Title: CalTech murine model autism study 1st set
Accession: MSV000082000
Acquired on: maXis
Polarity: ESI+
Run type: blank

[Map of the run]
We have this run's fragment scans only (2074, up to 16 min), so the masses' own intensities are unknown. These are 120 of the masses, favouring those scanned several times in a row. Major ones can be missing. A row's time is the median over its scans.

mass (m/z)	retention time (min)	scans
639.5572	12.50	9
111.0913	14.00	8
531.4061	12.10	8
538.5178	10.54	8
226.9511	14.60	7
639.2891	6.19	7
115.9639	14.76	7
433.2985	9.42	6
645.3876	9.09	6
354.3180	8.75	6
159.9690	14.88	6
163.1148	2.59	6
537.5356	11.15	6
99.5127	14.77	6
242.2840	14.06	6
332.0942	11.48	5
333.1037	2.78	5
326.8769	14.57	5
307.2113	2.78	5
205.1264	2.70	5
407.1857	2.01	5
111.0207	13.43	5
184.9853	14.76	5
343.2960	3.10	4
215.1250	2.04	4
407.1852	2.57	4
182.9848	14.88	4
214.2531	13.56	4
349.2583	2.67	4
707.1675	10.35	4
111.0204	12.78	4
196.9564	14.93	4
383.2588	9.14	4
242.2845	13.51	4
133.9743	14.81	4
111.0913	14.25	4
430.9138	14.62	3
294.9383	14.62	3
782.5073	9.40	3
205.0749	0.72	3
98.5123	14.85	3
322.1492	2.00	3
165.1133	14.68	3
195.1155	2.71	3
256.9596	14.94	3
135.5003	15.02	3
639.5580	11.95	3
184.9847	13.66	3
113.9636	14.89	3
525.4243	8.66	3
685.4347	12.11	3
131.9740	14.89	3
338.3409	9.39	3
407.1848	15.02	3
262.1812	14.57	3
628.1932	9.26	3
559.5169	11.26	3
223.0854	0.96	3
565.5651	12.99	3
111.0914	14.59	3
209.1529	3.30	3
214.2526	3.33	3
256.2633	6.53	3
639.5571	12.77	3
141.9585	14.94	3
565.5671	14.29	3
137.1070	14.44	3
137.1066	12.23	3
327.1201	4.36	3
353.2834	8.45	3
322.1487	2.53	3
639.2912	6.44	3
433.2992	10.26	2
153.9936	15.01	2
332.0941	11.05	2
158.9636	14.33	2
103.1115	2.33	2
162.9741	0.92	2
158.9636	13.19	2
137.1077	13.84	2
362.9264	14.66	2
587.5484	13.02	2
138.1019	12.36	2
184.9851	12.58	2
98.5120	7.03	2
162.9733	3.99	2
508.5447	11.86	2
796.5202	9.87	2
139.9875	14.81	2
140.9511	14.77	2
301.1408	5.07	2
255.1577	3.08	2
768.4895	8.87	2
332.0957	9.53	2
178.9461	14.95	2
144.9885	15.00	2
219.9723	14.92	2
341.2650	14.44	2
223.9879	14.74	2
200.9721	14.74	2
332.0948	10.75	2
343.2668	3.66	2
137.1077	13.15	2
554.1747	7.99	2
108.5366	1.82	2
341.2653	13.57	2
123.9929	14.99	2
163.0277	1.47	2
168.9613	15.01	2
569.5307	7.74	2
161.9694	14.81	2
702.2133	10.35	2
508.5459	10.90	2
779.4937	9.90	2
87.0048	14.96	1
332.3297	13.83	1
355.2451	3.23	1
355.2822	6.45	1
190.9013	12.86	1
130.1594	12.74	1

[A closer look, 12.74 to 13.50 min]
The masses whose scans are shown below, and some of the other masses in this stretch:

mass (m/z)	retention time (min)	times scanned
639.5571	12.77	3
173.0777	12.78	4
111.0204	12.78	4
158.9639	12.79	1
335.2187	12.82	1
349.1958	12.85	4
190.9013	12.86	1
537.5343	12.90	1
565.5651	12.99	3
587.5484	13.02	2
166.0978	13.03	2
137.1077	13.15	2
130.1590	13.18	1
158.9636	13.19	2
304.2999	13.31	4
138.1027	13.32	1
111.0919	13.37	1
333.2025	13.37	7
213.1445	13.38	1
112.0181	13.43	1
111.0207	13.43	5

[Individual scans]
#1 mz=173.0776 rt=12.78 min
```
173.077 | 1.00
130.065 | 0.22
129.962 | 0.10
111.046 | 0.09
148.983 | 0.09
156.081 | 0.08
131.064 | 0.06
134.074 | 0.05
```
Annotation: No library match. No confident formula.

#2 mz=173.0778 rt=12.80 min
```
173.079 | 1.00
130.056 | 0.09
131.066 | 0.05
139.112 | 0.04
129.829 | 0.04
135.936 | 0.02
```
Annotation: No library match. No confident formula. Precursor loses C2H2O to 131.066.

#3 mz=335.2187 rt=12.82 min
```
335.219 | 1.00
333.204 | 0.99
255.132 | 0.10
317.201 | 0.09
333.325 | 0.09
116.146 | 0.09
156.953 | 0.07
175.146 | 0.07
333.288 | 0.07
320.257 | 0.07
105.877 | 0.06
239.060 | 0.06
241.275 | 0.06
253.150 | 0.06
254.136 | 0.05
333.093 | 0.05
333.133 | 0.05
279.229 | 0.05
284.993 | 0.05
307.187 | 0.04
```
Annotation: Ion C18H32NaO4+, likely [M+Na]+ of C18H32O4; structure open.

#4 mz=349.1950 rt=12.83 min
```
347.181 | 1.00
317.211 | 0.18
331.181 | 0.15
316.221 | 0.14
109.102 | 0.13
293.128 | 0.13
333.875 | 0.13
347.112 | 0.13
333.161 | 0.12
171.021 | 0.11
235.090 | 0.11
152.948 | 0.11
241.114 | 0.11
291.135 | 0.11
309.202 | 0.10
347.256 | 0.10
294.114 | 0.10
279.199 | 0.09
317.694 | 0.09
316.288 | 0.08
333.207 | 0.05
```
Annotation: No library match. Candidate ion formulas, none certain: C15H29N2O7+ 0.23.

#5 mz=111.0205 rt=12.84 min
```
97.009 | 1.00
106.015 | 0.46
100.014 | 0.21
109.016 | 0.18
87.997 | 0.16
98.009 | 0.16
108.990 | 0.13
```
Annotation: Ion formula probably C2H8O3P+. A better scan would help confirm this. Some main peaks are unassigned, so the spectrum may be mixed.

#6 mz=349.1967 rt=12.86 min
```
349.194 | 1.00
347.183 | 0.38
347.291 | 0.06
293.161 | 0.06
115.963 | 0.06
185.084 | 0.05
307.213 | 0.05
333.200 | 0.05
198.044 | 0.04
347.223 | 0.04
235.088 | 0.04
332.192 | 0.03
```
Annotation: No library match. Candidate ion formulas, none certain: C16H33N2O2S2+ 0.10.

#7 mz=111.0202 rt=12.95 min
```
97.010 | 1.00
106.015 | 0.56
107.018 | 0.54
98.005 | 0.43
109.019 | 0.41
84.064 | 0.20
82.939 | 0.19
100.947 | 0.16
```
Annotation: Composition C2H8O3P+; not identified further. A better scan would help confirm this. Some main peaks are unassigned, so the spectrum may be mixed.

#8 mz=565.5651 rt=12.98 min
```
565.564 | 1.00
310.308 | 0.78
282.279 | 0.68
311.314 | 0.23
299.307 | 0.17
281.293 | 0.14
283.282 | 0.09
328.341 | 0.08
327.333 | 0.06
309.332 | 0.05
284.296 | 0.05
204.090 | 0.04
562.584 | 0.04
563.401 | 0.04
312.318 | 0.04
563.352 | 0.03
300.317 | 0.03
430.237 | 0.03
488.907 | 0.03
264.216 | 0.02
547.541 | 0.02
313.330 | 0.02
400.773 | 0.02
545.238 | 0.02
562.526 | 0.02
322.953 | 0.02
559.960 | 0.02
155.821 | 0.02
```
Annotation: Ion formula probably C36H73N2O2+. This spectrum alone may not be enough to confirm it. Estimated probability 0.74.
Chance of each structure for C36H72N2O2 [M+H]+:
- 10% N-[2-(hexadecanoylamino)ethyl]octadecanamide, CCCCCCCCCCCCCCCCCC(=O)NCCNC(=O)CCCCCCCCCCCCCCC
- 4% CCCCCCCCCCCCCCCC(=O)NCCN(CC)C(=O)CCCCCCCCCCCCCCC (in silico)
- 86% none of these
Peaks:
- 565.564 C36H73N2O2+ (precursor)
- 310.308 C20H40NO+
- 284.296 C18H38NO+
- 282.279 C18H36NO+
- 281.293 C18H37N2+

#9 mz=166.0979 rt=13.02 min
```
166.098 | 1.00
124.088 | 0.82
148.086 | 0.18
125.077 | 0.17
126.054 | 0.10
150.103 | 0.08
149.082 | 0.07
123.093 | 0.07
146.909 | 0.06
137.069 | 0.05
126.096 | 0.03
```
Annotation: Composition C8H12N3O+; not identified further. A better scan would help confirm this.

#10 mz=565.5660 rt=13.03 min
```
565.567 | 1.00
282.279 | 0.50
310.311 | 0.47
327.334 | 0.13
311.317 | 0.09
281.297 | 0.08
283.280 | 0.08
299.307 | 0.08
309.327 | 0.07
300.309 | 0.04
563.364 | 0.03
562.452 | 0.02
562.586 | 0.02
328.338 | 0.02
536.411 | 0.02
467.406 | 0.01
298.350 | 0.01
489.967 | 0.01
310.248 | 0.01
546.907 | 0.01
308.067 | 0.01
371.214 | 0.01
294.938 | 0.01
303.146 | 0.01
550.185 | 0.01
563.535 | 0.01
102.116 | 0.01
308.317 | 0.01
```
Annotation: Ion formula probably C36H73N2O2+. This spectrum alone may not be enough to confirm it. Estimated probability 0.81.
Chance of each structure for C36H72N2O2 [M+H]+:
- 11% N-[2-(hexadecanoylamino)ethyl]octadecanamide, CCCCCCCCCCCCCCCCCC(=O)NCCNC(=O)CCCCCCCCCCCCCCC
- 5% CCCCCCCCCCCCCCCC(=O)NCCN(CC)C(=O)CCCCCCCCCCCCCCC (in silico)
- 84% none of these
Peaks:
- 565.567 C36H73N2O2+ (precursor)
- 327.334 C20H43N2O+
- 310.311 C20H40NO+
- 309.327 C20H41N2+
- 282.279 C18H36NO+

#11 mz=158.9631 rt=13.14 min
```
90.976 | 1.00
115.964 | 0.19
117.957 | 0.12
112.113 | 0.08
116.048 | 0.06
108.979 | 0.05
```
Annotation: Likely salt cluster ion. Estimated probability 0.80.

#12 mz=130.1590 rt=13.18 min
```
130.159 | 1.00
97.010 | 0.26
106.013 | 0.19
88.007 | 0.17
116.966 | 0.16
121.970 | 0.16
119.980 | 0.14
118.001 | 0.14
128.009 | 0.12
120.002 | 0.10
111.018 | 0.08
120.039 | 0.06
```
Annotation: Ion formula probably C8H20N+. Some main peaks are unassigned, so the spectrum may be mixed.

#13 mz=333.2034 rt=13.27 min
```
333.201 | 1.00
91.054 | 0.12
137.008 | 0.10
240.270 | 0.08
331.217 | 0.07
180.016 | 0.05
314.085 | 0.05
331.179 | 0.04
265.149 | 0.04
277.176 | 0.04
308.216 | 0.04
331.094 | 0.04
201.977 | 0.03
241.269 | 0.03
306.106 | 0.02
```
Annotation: Ion formula probably C18H30NaO4+. This spectrum alone may not be enough to confirm it.

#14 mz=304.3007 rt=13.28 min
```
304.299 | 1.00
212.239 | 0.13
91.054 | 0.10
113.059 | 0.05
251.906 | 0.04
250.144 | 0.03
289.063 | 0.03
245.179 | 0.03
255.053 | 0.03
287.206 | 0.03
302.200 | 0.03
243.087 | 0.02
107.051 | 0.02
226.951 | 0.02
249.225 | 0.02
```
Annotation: Composition C21H38N+; not identified further.

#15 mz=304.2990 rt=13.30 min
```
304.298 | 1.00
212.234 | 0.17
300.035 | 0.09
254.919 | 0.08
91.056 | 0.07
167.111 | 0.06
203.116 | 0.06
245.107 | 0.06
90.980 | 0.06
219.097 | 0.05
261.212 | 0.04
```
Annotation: Ion formula probably C21H38N+.

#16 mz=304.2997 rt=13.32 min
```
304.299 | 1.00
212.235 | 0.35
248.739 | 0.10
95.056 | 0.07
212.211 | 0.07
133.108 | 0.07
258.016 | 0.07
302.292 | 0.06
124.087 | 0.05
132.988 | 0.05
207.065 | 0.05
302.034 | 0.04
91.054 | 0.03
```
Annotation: Composition C21H38N+; not identified further.

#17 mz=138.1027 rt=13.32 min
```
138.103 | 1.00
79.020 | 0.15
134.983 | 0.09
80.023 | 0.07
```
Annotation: Ion formula probably C7H12N3+. A better scan would help confirm this.

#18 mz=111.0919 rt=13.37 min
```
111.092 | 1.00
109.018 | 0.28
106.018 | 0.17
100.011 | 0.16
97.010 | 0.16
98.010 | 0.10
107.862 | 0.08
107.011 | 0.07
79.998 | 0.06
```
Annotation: Ion formula probably C6H11N2+. This spectrum alone may not be enough to confirm it.

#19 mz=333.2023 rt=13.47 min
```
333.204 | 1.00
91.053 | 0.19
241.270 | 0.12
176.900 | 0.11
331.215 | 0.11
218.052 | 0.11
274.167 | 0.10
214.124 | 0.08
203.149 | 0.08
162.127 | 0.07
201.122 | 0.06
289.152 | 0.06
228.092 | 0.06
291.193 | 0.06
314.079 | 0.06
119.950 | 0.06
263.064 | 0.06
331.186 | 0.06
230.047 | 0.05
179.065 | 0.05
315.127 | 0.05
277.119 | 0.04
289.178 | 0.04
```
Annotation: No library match. No confident formula. Precursor loses C2H2O to 291.193. Low-mass fragments fit 162.127 C11H16N+.

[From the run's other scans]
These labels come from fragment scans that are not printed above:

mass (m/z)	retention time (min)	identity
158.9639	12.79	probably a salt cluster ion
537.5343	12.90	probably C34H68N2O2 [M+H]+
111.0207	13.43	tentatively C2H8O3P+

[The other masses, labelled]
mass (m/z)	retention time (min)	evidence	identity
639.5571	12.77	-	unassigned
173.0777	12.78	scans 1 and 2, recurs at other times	unassigned (perhaps background, or a peak's tail)
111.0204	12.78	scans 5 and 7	tentatively C2H8O3P+ (the spectrum may be mixed)
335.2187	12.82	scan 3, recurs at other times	probably C18H32O4 [M+Na]+ (perhaps background, or a peak's tail)
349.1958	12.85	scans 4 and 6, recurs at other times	unassigned (perhaps background, or a peak's tail)
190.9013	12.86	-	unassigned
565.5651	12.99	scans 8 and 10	tentatively C36H73N2O2+
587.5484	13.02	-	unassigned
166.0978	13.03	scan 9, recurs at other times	probably C8H12N3O+ (perhaps background, or a peak's tail)
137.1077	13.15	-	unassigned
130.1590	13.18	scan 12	tentatively C8H20N+ (the spectrum may be mixed)
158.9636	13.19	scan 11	probably a salt cluster ion
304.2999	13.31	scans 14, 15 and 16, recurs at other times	probably C21H38N+ (perhaps background, or a peak's tail)
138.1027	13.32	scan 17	tentatively C7H12N3+
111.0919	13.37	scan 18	tentatively C6H11N2+
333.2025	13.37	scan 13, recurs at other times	tentatively C18H30NaO4+ (perhaps background, or a peak's tail)
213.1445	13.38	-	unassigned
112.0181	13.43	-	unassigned